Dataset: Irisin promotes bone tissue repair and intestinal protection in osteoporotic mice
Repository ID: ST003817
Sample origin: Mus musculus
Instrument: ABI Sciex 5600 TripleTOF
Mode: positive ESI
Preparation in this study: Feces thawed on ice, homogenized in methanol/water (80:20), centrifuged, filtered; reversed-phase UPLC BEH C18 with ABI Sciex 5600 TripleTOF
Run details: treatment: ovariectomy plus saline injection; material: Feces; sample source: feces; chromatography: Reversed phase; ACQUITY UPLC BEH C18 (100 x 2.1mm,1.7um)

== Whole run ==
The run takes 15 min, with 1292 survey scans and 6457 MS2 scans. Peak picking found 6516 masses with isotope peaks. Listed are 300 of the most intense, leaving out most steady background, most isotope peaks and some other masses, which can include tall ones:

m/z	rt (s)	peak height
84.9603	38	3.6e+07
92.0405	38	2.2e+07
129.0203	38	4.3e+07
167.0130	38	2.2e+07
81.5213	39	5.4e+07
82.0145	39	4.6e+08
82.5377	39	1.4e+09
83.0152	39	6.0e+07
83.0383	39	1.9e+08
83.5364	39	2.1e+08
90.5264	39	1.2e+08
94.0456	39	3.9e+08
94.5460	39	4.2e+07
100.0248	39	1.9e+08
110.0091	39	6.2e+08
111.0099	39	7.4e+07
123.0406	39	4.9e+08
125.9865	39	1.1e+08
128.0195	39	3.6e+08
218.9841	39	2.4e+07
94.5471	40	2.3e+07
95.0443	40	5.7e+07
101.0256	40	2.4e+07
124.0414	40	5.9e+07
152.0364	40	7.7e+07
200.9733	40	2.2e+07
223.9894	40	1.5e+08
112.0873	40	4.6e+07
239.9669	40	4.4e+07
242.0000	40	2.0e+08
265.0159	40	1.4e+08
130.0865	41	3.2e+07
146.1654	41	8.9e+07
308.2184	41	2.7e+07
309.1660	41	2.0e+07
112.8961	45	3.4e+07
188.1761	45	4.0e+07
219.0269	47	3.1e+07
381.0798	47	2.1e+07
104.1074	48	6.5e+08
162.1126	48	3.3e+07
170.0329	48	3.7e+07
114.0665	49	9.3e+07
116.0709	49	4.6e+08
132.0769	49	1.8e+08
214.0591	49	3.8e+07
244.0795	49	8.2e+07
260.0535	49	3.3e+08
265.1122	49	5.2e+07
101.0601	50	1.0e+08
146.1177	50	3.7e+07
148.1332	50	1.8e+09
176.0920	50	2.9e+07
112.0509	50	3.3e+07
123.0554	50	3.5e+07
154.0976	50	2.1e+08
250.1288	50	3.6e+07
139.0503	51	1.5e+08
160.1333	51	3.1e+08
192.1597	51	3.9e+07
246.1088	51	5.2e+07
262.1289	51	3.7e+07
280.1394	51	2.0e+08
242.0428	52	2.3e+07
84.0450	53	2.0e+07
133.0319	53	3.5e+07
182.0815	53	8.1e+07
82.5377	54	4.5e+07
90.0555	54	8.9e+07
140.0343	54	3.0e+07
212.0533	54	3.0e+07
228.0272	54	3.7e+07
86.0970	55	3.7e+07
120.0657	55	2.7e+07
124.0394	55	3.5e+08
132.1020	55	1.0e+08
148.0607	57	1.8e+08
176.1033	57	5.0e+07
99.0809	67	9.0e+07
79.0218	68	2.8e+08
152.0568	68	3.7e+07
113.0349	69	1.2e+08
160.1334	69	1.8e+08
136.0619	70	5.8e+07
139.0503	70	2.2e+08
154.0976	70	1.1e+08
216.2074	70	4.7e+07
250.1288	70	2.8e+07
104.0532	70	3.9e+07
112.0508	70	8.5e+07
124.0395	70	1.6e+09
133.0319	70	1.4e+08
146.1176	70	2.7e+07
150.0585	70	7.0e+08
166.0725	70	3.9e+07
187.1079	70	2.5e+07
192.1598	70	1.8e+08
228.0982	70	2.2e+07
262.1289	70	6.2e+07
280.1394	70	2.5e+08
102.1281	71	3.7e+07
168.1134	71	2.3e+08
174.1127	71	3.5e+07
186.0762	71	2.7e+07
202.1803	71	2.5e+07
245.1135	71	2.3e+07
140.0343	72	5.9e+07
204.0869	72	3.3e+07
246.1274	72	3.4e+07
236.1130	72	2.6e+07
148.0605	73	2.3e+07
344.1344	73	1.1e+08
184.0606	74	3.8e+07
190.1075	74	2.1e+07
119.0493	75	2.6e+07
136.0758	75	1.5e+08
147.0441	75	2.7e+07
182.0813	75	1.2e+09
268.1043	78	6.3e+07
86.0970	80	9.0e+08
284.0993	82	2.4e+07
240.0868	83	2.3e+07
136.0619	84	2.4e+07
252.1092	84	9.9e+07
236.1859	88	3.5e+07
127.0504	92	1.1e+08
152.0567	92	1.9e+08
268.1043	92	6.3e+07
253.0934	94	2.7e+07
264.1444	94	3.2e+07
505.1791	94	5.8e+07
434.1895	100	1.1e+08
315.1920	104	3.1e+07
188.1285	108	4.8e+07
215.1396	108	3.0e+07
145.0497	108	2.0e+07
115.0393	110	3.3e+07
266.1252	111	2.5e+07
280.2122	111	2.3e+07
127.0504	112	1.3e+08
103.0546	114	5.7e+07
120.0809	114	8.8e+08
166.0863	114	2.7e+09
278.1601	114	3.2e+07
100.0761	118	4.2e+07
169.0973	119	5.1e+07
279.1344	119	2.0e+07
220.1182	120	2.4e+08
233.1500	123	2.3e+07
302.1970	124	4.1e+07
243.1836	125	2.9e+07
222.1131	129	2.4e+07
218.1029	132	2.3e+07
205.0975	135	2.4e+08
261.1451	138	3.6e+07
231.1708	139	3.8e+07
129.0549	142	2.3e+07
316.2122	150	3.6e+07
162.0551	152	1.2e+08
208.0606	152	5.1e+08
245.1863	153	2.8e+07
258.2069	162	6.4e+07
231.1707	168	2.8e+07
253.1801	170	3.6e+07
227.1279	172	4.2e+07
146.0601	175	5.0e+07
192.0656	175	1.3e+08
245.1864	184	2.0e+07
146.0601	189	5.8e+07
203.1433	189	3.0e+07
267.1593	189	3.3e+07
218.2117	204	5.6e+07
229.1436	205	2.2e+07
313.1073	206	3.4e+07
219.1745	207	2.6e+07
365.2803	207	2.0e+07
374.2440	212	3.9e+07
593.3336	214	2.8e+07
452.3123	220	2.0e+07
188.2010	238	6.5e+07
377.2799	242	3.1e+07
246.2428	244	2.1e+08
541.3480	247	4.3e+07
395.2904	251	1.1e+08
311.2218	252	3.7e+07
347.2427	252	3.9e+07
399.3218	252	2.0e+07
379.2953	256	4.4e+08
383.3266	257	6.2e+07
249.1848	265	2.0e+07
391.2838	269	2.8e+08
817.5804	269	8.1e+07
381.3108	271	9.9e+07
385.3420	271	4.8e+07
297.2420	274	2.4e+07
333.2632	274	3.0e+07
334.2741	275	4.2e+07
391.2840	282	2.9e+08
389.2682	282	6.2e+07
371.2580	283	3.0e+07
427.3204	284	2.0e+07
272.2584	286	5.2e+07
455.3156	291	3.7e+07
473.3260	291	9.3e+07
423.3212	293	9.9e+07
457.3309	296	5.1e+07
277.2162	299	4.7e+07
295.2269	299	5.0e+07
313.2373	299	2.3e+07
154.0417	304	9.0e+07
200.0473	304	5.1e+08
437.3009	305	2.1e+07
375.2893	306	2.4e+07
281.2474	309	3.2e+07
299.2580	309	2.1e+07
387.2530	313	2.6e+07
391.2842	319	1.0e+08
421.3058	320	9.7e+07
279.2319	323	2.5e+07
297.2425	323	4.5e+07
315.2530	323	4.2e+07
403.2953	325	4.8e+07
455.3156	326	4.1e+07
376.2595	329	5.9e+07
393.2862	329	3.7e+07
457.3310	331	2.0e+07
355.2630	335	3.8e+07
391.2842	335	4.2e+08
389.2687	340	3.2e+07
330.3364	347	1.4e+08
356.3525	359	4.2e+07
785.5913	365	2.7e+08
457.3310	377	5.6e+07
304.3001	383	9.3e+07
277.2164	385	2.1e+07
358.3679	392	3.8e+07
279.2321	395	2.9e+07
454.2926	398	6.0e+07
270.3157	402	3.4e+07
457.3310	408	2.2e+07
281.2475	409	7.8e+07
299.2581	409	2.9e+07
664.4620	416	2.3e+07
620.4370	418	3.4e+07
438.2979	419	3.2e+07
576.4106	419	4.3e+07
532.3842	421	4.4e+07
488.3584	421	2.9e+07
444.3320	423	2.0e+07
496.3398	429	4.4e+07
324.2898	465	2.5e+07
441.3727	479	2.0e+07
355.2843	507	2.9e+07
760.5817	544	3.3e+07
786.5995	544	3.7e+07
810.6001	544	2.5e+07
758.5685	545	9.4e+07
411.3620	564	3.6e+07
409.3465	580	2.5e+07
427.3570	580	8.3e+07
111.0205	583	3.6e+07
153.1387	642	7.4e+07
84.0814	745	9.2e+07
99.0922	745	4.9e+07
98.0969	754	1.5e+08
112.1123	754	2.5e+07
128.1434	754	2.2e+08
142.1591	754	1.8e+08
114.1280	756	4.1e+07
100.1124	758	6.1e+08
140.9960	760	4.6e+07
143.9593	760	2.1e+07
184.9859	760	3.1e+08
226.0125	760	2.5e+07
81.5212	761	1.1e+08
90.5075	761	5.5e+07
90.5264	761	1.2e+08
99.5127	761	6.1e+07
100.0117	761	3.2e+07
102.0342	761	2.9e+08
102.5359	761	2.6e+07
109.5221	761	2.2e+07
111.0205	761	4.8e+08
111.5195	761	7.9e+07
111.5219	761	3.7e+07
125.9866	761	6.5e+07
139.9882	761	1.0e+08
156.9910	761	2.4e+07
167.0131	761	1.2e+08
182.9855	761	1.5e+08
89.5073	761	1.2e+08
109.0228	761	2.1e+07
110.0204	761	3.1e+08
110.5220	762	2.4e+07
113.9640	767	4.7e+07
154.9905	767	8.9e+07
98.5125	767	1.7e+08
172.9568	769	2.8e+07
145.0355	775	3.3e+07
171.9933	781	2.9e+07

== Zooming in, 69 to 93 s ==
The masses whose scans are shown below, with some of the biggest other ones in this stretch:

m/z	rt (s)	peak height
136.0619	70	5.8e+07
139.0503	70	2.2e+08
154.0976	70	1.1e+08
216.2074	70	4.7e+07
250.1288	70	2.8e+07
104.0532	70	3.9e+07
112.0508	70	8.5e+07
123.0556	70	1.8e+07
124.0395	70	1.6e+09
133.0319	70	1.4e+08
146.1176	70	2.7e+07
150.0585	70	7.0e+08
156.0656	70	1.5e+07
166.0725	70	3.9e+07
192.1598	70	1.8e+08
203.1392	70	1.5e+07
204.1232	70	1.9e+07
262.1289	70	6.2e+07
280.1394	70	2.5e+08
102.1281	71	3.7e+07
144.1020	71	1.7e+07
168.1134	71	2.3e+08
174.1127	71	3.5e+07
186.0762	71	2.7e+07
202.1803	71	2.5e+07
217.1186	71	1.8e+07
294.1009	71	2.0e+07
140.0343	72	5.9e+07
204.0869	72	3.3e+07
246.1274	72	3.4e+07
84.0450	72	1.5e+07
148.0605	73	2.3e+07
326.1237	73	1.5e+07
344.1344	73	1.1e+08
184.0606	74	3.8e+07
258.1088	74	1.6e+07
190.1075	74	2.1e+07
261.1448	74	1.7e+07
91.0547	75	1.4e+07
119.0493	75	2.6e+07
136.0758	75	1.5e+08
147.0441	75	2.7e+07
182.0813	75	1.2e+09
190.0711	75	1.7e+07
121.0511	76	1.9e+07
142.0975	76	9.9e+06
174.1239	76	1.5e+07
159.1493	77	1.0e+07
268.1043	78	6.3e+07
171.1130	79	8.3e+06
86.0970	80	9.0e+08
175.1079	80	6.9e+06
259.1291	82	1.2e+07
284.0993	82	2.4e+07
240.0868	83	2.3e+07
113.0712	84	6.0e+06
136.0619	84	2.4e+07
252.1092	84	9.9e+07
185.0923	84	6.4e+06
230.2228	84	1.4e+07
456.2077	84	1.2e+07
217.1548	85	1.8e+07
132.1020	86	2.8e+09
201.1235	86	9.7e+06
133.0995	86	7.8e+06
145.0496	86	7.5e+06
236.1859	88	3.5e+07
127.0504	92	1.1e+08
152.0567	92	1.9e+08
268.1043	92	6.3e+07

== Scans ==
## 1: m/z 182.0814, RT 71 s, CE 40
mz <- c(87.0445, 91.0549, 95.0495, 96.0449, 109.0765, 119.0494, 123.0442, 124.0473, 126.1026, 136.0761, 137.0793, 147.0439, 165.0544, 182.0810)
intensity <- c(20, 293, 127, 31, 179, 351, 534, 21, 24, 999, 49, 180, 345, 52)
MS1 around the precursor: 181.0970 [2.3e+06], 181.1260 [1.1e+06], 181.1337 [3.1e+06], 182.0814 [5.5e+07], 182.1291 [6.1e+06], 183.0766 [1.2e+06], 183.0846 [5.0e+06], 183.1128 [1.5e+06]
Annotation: Tyrosine, C9H11NO3, [M+H]+, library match (level 2). SMILES c1(CC(N)C(=O)O)ccc(O)cc1. Belongs to Carboxylic acids and derivatives.
Annotated peaks: 182.0810: C9H12NO3+ (precursor) | 165.0544: C9H9O3+ | 147.0439: C9H7O2+ | 136.0761: C8H10NO+ | 123.0442: C7H7O2+ | 119.0494: C8H7O+ | 95.0495: C6H7O+ | 91.0549: C7H7+

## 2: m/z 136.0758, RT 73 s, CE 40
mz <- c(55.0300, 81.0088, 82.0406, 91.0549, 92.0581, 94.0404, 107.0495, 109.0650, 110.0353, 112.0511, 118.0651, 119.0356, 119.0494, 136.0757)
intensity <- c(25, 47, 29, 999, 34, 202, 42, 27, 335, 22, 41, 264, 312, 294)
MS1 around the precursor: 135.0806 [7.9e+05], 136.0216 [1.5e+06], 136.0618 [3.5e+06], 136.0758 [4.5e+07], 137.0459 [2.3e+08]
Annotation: Comes out with scan 1, whose fragments include this mass, so it may be a piece formed before the scan. Without that clue: Ion formula C8H10NO+; adduct and structure open. Possibly formed in the source. (p = 1.00).
Annotated peaks: 136.0757: C8H10NO+ (precursor) | 119.0494: C8H7O+ | 118.0651: C8H8N+ | 107.0495: C7H7O+ | 91.0549: C7H7+

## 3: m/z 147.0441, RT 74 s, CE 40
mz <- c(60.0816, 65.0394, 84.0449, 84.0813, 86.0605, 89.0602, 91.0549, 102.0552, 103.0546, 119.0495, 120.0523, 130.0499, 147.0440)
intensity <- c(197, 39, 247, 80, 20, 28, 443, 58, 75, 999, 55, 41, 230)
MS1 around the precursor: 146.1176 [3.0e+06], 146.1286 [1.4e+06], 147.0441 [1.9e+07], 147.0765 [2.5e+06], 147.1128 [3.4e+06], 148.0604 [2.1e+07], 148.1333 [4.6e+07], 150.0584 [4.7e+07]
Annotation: Comes out with scan 1, whose fragments include this mass, so it may be a piece formed before the scan. Without that clue: Ion formula C9H7O2+; adduct and structure open. (p = 1.00).
Annotated peaks: 147.0440: C9H7O2+ (precursor) | 119.0495: C8H7O+ | 103.0546: C8H7+ | 91.0549: C7H7+

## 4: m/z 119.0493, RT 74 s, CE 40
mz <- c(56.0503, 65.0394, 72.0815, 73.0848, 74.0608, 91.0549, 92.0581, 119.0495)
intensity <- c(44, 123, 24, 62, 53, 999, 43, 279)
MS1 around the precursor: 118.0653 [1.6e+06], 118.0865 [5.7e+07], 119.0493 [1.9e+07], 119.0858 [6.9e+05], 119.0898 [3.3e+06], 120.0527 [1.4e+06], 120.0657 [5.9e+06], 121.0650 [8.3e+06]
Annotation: Elutes with scan 1, which has this ion among its fragments, so it may be a piece formed before the scan. Without that clue: Ion formula C8H7O+; adduct and structure open. (p = 0.99).
Annotated peaks: 119.0495: C8H7O+ (precursor) | 91.0549: C7H7+ | 65.0394: C5H5+

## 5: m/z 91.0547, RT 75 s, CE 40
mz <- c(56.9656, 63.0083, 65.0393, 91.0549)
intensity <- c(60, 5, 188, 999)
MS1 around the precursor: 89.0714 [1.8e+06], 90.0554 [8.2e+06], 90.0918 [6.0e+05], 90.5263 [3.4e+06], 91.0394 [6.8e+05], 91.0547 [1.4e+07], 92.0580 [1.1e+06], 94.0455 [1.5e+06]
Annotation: Comes out with scan 1, whose fragments include this mass, so it may be a piece broken off in the ion source. From this scan alone: Ion formula C7H7+; adduct and structure open. Possibly formed in the source. (p = 0.98).
Annotated peaks: 91.0549: C7H7+ (precursor) | 65.0393: C5H5+

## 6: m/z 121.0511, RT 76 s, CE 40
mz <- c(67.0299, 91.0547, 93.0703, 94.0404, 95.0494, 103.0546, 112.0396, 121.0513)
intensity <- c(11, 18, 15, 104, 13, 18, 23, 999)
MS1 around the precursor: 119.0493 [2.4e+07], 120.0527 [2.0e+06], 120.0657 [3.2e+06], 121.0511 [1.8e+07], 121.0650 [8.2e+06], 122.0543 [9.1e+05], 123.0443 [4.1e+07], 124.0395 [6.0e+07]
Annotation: Tentatively Purine, c1ncc2nc[nH]c2n1 (C5H4N4, [M+H]+). The call may need more than this one scan. (p = 0.59).
Annotated peaks: 121.0513: C5H5N4+ (precursor) | 94.0404: C4H4N3+ | 67.0299: C3H3N2+
Possible structures for C5H4N4 [M+H]+ (probability): 0.59 Purine, c1ncc2nc[nH]c2n1 | 0.41 something else

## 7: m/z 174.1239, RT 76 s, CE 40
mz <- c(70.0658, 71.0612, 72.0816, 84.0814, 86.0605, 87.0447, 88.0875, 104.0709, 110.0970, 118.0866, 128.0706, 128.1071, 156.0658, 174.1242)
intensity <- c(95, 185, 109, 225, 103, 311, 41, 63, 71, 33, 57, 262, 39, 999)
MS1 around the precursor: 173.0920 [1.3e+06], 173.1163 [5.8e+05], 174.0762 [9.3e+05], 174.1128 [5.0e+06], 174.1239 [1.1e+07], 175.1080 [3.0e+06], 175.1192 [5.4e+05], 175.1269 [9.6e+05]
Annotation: Likely formula C7H15N3O2 ([M+H]+, ion C7H16N3O2+). (p = 0.70).
Annotated peaks: 174.1242: C7H16N3O2+ (precursor) | 128.0706: C6H10NO2+ | 118.0866: C5H12NO2+ | 104.0709: C4H10NO2+ | 88.0875: C3H10N3+ | 87.0447: C4H7O2+ | 86.0605: C4H8NO+ | 84.0814: C5H10N+ | 72.0816: C4H10N+ | 71.0612: C3H7N2+ | 70.0658: C4H8N+

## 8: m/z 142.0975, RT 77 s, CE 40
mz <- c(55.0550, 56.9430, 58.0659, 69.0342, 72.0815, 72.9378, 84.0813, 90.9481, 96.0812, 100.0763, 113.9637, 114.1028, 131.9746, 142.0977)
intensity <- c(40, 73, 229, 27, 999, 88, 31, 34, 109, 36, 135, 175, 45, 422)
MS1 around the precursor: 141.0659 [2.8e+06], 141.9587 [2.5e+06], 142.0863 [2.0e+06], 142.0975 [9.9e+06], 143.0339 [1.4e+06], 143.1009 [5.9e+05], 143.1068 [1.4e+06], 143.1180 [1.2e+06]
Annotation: Ion formula C6H12N3O+; adduct and structure open. (p = 0.95).
Annotated peaks: 142.0977: C6H12N3O+ (precursor) | 114.1028: C5H12N3+ | 72.0815: C4H10N+ | 58.0659: C3H8N+
Possible structures for C6H11N3O [M+H]+ (probability): 0.31 2-imino-1,5,5-trimethylimidazolidin-4-one, CN1C(=N)NC(=O)C1(C)C | 0.69 something else

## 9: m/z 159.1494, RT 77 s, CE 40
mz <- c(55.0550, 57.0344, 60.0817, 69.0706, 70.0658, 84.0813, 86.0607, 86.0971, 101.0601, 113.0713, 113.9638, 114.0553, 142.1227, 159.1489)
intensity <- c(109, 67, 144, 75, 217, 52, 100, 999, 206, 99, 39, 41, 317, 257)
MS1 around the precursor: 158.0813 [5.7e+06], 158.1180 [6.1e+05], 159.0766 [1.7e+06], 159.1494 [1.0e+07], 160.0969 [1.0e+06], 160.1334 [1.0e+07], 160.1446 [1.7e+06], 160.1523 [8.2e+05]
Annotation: C8H18N2O, [M+H]+: C3:0 Cadaverine or an isomer (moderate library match). CCC(=O)NCCCCCN.
Annotated peaks: 159.1489: C8H19N2O+ (precursor) | 142.1227: C8H16NO+ | 86.0971: C5H12N+ | 86.0607: C4H8NO+ | 84.0813: C5H10N+ | 70.0658: C4H8N+ | 69.0706: C5H9+ | 60.0817: C3H10N+ | 57.0344: C3H5O+ | 55.0550: C4H7+

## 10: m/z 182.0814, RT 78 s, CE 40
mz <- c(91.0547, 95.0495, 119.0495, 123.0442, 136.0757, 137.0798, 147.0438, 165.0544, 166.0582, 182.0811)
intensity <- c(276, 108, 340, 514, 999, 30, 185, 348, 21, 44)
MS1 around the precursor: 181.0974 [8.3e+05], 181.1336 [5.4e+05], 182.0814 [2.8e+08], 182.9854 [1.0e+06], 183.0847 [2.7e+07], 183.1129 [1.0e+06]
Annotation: Ion formula C9H12NO3+; adduct and structure open. (p = 1.00). Likely class: Carboxylic acids and derivatives.
Annotated peaks: 182.0811: C9H12NO3+ (precursor) | 165.0544: C9H9O3+ | 147.0438: C9H7O2+ | 136.0757: C8H10NO+ | 123.0442: C7H7O2+ | 119.0495: C8H7O+ | 95.0495: C6H7O+ | 91.0547: C7H7+

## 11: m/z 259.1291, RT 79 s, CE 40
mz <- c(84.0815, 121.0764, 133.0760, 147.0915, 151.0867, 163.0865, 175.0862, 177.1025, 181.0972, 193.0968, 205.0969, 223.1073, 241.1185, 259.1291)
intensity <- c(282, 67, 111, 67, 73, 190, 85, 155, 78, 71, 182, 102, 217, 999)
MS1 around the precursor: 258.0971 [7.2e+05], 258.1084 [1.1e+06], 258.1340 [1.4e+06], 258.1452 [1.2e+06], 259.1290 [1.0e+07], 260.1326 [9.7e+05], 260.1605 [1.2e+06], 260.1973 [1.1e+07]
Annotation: Likely formula C11H18N2O5 ([M+H]+, ion C11H19N2O5+). (p = 0.99). Likely class: Diazines.
Annotated peaks: 259.1291: C11H19N2O5+ (precursor) | 241.1185: C11H17N2O4+ | 181.0972: C9H13N2O2+ | 177.1025: C10H13N2O+ | 163.0865: C9H11N2O+ | 151.0867: C8H11N2O+ | 147.0915: C9H11N2+ | 133.0760: C8H9N2+ | 121.0764: C7H9N2+ | 84.0815: C5H10N+
Possible structures for C11H18N2O5 [M+H]+ (probability): 0.11 4-[5-(2,3-dihydroxypropyl)pyrazin-2-yl]butane-1,2,3-triol, OCC(O)Cc1cnc(CC(O)C(O)CO)cn1 | 0.06 4-[6-(2,3-dihydroxypropyl)pyrazin-2-yl]butane-1,2,3-triol, OCC(O)Cc1cncc(CC(O)C(O)CO)n1 | 0.83 something else

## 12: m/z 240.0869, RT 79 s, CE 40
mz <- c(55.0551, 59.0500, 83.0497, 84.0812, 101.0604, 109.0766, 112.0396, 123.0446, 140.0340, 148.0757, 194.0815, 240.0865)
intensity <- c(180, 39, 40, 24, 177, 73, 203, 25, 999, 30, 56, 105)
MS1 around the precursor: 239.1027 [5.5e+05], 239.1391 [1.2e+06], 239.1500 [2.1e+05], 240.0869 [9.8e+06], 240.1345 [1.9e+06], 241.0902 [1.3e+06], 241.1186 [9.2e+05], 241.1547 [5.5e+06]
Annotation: Likely formula C11H13NO5 ([M+H]+, ion C11H14NO5+). (p = 0.94). Likely class: Pyridines and derivatives.
Annotated peaks: 240.0865: C11H14NO5+ (precursor) | 194.0815: C10H12NO3+ | 140.0340: C6H6NO3+ | 112.0396: C5H6NO2+ | 101.0604: C5H9O2+ | 55.0551: C4H7+

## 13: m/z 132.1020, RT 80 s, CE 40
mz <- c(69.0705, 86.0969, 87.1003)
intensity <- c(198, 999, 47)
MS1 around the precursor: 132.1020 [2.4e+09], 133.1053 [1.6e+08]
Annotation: Ion formula C6H14NO2+; adduct and structure open. (p = 1.00). Likely class: Carboxylic acids and derivatives. Possibly formed in the source.
Annotated peaks: 86.0969: C5H12N+ | 69.0705: C5H9+

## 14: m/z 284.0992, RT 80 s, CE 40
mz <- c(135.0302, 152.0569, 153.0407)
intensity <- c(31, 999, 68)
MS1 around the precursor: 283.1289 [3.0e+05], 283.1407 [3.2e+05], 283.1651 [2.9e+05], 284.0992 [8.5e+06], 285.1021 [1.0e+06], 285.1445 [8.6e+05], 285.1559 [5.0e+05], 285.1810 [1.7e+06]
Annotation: Likely formula C10H13N5O5 ([M+H]+, ion C10H14N5O5+). (p = 1.00). Likely class: Purine nucleosides.
Annotated peaks: 153.0407: C5H5N4O2+ | 152.0569: C5H6N5O+
Possible structures for C10H13N5O5 [M+H]+ (probability): 0.43 Guanosine, Nc1nc2c(ncn2C2OC(CO)C(O)C2O)c(=O)[nH]1 | 0.57 something else

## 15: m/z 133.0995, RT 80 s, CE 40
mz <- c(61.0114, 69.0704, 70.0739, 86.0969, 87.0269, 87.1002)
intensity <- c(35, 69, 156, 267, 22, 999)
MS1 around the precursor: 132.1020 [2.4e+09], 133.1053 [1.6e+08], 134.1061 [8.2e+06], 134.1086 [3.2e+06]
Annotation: Small ions: 86.0969 C5H12N+, 69.0704 C5H9+. Often a marker: 86.0969 (leucine or isoleucine immonium); isomers are possible. The spectrum may be mixed.

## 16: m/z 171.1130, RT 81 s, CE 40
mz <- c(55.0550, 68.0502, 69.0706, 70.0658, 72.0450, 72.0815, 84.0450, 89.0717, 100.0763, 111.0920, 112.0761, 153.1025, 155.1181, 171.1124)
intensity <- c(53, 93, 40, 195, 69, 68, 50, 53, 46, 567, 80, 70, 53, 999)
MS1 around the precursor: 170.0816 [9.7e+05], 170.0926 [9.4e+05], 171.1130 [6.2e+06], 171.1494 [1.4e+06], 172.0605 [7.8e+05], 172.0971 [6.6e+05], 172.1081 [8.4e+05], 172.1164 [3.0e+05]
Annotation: Ion formula C8H15N2O2+; adduct and structure open. (p = 0.97).
Annotated peaks: 171.1124: C8H15N2O2+ (precursor) | 153.1025: C8H13N2O+ | 112.0761: C6H10NO+ | 111.0920: C6H11N2+ | 100.0763: C5H10NO+ | 89.0717: C3H9N2O+ | 84.0450: C4H6NO+ | 72.0815: C4H10N+ | 72.0450: C3H6NO+ | 70.0658: C4H8N+ | 69.0706: C5H9+ | 68.0502: C4H6N+ | 55.0550: C4H7+

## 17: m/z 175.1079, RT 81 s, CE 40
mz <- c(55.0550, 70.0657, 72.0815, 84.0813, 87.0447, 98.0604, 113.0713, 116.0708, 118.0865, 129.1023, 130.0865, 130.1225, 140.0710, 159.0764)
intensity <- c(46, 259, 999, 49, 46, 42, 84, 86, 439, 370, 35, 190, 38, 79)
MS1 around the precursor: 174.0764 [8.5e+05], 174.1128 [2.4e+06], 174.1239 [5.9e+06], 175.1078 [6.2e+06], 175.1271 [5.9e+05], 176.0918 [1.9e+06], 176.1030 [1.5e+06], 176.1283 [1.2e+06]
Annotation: [M+H]+ of C7H14N2O3. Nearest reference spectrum Gly-Val, CC(C)C(NC(=O)CN)C(=O)O; the fit is partial, so an isomer is as likely. (Organic acids and derivatives / Carboxylic acids and derivatives).
Annotated peaks: 159.0764: C6H11N2O3+ | 130.0865: C6H12NO2+ | 129.1023: C6H13N2O+ | 118.0865: C5H12NO2+ | 116.0708: C5H10NO2+ | 113.0713: C5H9N2O+ | 98.0604: C5H8NO+ | 87.0447: C4H7O2+ | 84.0813: C5H10N+ | 72.0815: C4H10N+ | 70.0657: C4H8N+ | 55.0550: C4H7+

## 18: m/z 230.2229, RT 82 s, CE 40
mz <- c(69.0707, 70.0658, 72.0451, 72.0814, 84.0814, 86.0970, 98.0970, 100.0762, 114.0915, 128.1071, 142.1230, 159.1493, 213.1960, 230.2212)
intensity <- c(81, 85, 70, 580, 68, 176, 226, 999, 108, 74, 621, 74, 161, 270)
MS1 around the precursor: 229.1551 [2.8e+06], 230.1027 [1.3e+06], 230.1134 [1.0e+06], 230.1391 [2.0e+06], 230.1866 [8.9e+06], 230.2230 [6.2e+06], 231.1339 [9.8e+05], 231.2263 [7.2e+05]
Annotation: Likely formula C12H27N3O ([M+H]+, ion C12H28N3O+). (p = 0.94). Likely class: Carboximidic acids and derivatives.
Annotated peaks: 230.2212: C12H28N3O+ (precursor) | 213.1960: C12H25N2O+ | 159.1493: C8H19N2O+ | 142.1230: C8H16NO+ | 128.1071: C7H14NO+ | 114.0915: C6H12NO+ | 100.0762: C5H10NO+ | 98.0970: C6H12N+ | 86.0970: C5H12N+ | 84.0814: C5H10N+ | 72.0814: C4H10N+ | 72.0451: C3H6NO+ | 70.0658: C4H8N+ | 69.0707: C5H9+
Possible structures for C12H27N3O [M+H]+ (probability): 0.11 CCCCC(=O)NCCCNCCCCN (in silico) | 0.05 CC(C)CC(=O)NCCCNCCCCN (in silico) | 0.84 something else

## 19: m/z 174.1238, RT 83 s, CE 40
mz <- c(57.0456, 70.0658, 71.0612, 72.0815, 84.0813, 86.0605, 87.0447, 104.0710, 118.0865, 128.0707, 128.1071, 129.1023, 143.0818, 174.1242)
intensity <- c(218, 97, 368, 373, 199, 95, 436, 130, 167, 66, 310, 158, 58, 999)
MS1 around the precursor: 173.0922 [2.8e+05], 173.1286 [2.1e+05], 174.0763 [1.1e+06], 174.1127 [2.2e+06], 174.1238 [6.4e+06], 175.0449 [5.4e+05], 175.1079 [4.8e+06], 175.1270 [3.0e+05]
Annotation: Likely formula C7H15N3O2 ([M+H]+, ion C7H16N3O2+). (p = 0.79). Likely class: Carboxylic acids and derivatives.
Annotated peaks: 174.1242: C7H16N3O2+ (precursor) | 143.0818: C6H11N2O2+ | 129.1023: C6H13N2O+ | 128.0707: C6H10NO2+ | 118.0865: C5H12NO2+ | 104.0710: C4H10NO2+ | 87.0447: C4H7O2+ | 86.0605: C4H8NO+ | 84.0813: C5H10N+ | 72.0815: C4H10N+ | 71.0612: C3H7N2+ | 70.0658: C4H8N+ | 57.0456: C2H5N2+
Possible structures for C7H15N3O2 [M+H]+ (probability): 0.05 CN=C(N)NC(C(=O)O)C(C)C (in silico) | 0.04 CN=C(NC)NCCCC(=O)O (in silico) | 0.04 NIO, CC(=N)NCCCC(N)C(=O)O | 0.87 something else

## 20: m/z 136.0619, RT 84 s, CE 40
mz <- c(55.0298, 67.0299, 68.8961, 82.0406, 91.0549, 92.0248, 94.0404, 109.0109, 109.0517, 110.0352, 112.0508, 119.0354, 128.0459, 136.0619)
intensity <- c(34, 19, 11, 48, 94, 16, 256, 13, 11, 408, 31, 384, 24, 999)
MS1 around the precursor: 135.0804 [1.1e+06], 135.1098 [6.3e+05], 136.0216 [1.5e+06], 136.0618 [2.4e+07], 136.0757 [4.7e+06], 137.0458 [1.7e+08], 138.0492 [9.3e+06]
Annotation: Ion formula C5H6N5+; adduct and structure open. (p = 1.00). Likely class: Imidazopyrimidines.
Annotated peaks: 136.0619: C5H6N5+ (precursor) | 119.0354: C5H3N4+ | 94.0404: C4H4N3+ | 82.0406: C3H4N3+ | 67.0299: C3H3N2+ | 55.0298: C2H3N2+

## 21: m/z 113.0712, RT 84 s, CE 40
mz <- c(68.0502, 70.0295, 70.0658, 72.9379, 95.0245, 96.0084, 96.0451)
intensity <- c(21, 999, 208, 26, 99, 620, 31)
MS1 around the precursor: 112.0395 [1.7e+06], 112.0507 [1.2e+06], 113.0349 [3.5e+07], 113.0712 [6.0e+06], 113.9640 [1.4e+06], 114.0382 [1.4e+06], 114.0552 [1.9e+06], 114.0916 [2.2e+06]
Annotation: Best ion formula, uncertain: C5H9N2O+. (p = 0.71) The spectrum may be mixed.
Annotated peaks: 70.0658: C4H8N+ | 70.0295: C3H4NO+

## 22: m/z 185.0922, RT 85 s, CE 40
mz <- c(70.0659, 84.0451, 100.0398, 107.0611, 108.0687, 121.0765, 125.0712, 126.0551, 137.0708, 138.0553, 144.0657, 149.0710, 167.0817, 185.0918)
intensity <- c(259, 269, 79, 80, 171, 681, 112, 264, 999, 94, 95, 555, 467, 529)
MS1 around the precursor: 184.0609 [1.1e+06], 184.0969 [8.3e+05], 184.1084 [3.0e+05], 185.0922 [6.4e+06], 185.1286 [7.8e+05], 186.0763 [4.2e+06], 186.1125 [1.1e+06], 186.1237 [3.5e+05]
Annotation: Ion formula C8H13N2O3+; adduct and structure open. (p = 1.00). Likely class: Diazines.
Annotated peaks: 185.0918: C8H13N2O3+ (precursor) | 167.0817: C8H11N2O2+ | 149.0710: C8H9N2O+ | 144.0657: C6H10NO3+ | 138.0553: C7H8NO2+ | 137.0708: C7H9N2O+ | 126.0551: C6H8NO2+ | 125.0712: C6H9N2O+ | 121.0765: C7H9N2+ | 108.0687: C6H8N2+• | 107.0611: C6H7N2+ | 100.0398: C4H6NO2+ | 84.0451: C4H6NO+ | 70.0659: C4H8N+
Possible structures for C8H12N2O3 [M+H]+ (probability): 0.08 Cc1nccc(C(O)C(O)CO)n1 (in silico) | 0.07 3-[3-(hydroxymethyl)pyrazin-2-yl]propane-1,2-diol, OCc1nccnc1CC(O)CO | 0.06 1-(5-methylpyrazin-2-yl)propane-1,2,3-triol, Cc1cnc(C(O)C(O)CO)cn1 | 0.06 1-(6-methylpyrazin-2-yl)propane-1,2,3-triol, Cc1cncc(C(O)C(O)CO)n1 | 0.73 something else

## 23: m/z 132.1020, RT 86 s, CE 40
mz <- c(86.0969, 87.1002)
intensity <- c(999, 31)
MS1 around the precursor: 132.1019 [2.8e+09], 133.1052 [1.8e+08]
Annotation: [M+H]+ of C6H13NO2; a weak lead is Leucine, CC(C)CC(N)C(=O)O or something close to it. (p = 0.56). Likely class: Carboxylic acids and derivatives.
Annotated peaks: 86.0969: C5H12N+

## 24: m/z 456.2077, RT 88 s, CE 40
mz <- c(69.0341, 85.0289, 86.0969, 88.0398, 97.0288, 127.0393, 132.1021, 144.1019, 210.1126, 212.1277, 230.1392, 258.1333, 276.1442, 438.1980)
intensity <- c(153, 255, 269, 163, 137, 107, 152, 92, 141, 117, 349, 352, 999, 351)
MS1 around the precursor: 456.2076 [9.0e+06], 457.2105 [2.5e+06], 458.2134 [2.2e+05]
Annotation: Likely formula C18H33NO12 ([M+H]+, ion C18H34NO12+). (p = 0.95).
Annotated peaks: 438.1980: C18H32NO11+ | 276.1442: C12H22NO6+ | 230.1392: C11H20NO4+ | 210.1126: C11H16NO3+ | 144.1019: C7H14NO2+ | 132.1021: C6H14NO2+ | 127.0393: C6H7O3+ | 97.0288: C5H5O2+ | 88.0398: C3H6NO2+ | 86.0969: C5H12N+ | 85.0289: C4H5O2+ | 69.0341: C4H5O+
Possible structures for C18H33NO12 [M+H]+ (probability): 0.23 CC(C)CC(NCC1(O)OCC(O)C(OC2OC(CO)C(O)C(O)C2O)C1O)C(=O)O | 0.13 CC(C)CC(NCC1(O)OC(CO)C(OC2OC(CO)C(O)C(O)C2O)C1O)C(=O)O | 0.64 something else

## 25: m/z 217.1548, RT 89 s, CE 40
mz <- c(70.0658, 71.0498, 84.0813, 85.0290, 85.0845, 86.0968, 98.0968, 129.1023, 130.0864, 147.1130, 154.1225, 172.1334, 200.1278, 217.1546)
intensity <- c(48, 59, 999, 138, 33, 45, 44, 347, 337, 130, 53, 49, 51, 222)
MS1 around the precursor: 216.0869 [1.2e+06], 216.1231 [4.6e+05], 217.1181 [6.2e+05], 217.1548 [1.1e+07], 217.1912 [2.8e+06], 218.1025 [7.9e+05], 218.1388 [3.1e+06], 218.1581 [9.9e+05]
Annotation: Likely formula C10H20N2O3 ([M+H]+, ion C10H21N2O3+). (p = 0.92). Likely class: Carboxylic acids and derivatives.
Annotated peaks: 217.1546: C10H21N2O3+ (precursor) | 172.1334: C9H18NO2+ | 154.1225: C9H16NO+ | 147.1130: C6H15N2O2+ | 130.0864: C6H12NO2+ | 129.1023: C6H13N2O+ | 98.0968: C6H12N+ | 86.0968: C5H12N+ | 85.0290: C4H5O2+ | 84.0813: C5H10N+ | 71.0498: C4H7O+ | 70.0658: C4H8N+
Possible structures for C10H20N2O3 [M+H]+ (probability): 0.12 Lys-C4:0, CCCC(=O)NC(CCCCN)C(=O)O | 0.88 something else

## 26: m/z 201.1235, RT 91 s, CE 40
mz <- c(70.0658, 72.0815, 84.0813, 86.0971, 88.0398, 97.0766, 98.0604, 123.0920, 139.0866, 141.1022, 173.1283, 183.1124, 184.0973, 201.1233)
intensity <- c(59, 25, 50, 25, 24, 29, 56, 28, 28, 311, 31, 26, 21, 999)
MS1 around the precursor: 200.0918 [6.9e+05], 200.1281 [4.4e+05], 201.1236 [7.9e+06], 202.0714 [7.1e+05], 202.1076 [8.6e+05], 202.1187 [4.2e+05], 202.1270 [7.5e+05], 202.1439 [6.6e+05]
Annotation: Ion formula C9H17N2O3+; adduct and structure open. (p = 0.99).
Annotated peaks: 201.1233: C9H17N2O3+ (precursor) | 184.0973: C9H14NO3+ | 173.1283: C8H17N2O2+ | 141.1022: C7H13N2O+ | 139.0866: C7H11N2O+ | 123.0920: C7H11N2+ | 98.0604: C5H8NO+ | 97.0766: C5H9N2+ | 88.0398: C3H6NO2+ | 86.0971: C5H12N+ | 84.0813: C5H10N+ | 72.0815: C4H10N+ | 70.0658: C4H8N+

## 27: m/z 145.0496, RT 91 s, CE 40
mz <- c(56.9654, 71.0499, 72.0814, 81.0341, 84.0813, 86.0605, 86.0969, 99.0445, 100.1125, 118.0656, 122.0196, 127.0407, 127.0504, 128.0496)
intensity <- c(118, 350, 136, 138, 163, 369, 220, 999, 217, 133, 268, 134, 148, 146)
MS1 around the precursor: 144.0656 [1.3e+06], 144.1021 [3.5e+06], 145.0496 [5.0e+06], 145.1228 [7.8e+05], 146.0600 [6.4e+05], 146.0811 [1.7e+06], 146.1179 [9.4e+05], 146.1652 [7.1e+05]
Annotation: Neutral losses: CH2O2 to 99.0445, CH2O2 + H2O to 81.0341, C2H2O3 to 71.0499. Small ions: 99.0445 C5H7O2+, 81.0341 C5H5O+, 71.0499 C4H7O+.

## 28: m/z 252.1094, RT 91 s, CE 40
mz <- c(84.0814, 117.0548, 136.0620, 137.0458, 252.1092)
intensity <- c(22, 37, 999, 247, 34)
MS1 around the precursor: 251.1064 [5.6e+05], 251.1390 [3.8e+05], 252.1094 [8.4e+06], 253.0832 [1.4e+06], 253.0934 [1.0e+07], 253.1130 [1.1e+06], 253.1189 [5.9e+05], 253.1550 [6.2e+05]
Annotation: [M+H]+ of C10H13N5O3, probably Deoxyadenosine, Nc1ncnc2c1ncn2C1CC(O)C(CO)O1. (p = 0.70). Likely class: Purine nucleosides.
Annotated peaks: 252.1092: C10H14N5O3+ (precursor) | 137.0458: C5H5N4O+ | 136.0620: C5H6N5+ protonated adenine
Possible structures for C10H13N5O3 [M+H]+ (probability): 0.70 Deoxyadenosine, Nc1ncnc2c1ncn2C1CC(O)C(CO)O1 | 0.30 something else

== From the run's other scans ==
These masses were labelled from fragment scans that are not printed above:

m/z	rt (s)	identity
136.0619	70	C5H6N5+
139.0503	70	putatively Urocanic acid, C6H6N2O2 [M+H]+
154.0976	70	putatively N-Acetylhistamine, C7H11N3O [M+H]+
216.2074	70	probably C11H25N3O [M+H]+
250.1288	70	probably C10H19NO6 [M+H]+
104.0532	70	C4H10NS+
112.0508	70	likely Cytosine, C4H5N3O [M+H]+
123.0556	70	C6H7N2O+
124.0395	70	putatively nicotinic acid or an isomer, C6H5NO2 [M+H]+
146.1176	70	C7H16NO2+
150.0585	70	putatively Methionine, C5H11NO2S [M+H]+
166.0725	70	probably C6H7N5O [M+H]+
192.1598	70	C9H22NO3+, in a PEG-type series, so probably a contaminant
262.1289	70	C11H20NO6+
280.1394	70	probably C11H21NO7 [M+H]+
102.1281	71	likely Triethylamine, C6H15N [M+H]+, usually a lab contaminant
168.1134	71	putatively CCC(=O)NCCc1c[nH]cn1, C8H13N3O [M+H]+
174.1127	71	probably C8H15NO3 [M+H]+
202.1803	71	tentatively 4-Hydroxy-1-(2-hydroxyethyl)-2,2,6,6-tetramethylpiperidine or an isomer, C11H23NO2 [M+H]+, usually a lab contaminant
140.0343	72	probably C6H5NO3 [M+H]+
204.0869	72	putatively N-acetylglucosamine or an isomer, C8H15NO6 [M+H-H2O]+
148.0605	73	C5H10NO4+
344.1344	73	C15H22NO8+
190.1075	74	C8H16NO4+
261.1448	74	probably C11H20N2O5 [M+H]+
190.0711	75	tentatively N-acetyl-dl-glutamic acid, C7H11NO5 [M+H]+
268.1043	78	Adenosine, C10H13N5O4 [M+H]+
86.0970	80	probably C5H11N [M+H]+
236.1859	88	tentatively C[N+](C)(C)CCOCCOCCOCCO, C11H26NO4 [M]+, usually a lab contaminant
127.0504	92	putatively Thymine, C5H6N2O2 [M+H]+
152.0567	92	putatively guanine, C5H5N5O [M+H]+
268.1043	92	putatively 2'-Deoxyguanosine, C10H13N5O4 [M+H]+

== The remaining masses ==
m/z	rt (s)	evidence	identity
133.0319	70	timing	probably [M+H-NH3]+ of the molecule that gives 150.0585 (putatively Methionine)
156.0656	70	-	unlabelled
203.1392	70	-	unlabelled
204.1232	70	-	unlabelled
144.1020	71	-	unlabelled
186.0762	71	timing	probably [M+H-2H2O]+ of the molecule that gives 204.0869 (putatively N-acetylglucosamine or an isomer)
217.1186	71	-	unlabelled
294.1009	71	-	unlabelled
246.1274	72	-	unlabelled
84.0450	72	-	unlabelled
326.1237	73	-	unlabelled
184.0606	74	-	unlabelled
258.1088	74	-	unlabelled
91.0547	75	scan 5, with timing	C7H7+, probably an in-source fragment of the molecule that gives 182.0813 (putatively Tyrosine)
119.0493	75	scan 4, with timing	C8H7O+, probably an in-source fragment of the molecule that gives 182.0813 (putatively Tyrosine)
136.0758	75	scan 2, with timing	C8H10NO+, probably an in-source fragment of the molecule that gives 182.0813 (putatively Tyrosine)
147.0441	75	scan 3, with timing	C9H7O2+, probably an in-source fragment of the molecule that gives 182.0813 (putatively Tyrosine)
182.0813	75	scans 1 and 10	putatively Tyrosine, C9H11NO3 [M+H]+
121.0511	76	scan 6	tentatively Purine, C5H4N4 [M+H]+
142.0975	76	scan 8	C6H12N3O+
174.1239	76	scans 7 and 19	probably C7H15N3O2 [M+H]+
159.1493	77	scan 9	tentatively C3:0 Cadaverine or an isomer, C8H18N2O [M+H]+
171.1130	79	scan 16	C8H15N2O2+
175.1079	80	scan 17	tentatively Gly-Val or an isomer, C7H14N2O3 [M+H]+
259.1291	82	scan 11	probably C11H18N2O5 [M+H]+
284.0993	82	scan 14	probably C10H13N5O5 [M+H]+
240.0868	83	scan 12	probably C11H13NO5 [M+H]+
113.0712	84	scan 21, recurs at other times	tentatively C5H9N2O+ (the spectrum may be mixed) (perhaps background, or a peak's tail)
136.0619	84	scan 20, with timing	C5H6N5+, probably an in-source fragment of the molecule that gives 252.1092 (likely Deoxyadenosine)
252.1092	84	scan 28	likely Deoxyadenosine, C10H13N5O3 [M+H]+
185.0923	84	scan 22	C8H13N2O3+
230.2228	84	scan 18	probably C12H27N3O [M+H]+
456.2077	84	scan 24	probably C18H33NO12 [M+H]+
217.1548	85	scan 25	probably C10H20N2O3 [M+H]+
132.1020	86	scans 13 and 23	tentatively Leucine or an isomer, C6H13NO2 [M+H]+
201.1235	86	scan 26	C9H17N2O3+
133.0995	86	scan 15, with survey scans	probably an isotope peak of 132.1020
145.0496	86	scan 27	unlabelled

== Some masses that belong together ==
- At 70 s, 2 masses probably come from one molecule, putatively Methionine (C5H11NO2S): 150.0585 [M+H]+ and 133.0319 [M+H-NH3]+.
- At 72 s, 2 masses probably come from one molecule, putatively N-acetylglucosamine or an isomer (C8H15NO6): 204.0869 [M+H-H2O]+ and 186.0762 [M+H-2H2O]+.
- At 75 s, 5 masses probably come from one molecule, putatively Tyrosine (C9H11NO3): 182.0813 [M+H]+, 91.0547 fragment, 119.0493 fragment, 136.0758 fragment and 147.0441 fragment.
- At 84 s, 2 masses probably come from one molecule, likely Deoxyadenosine (C10H13N5O3): 252.1092 [M+H]+ and 136.0619 fragment.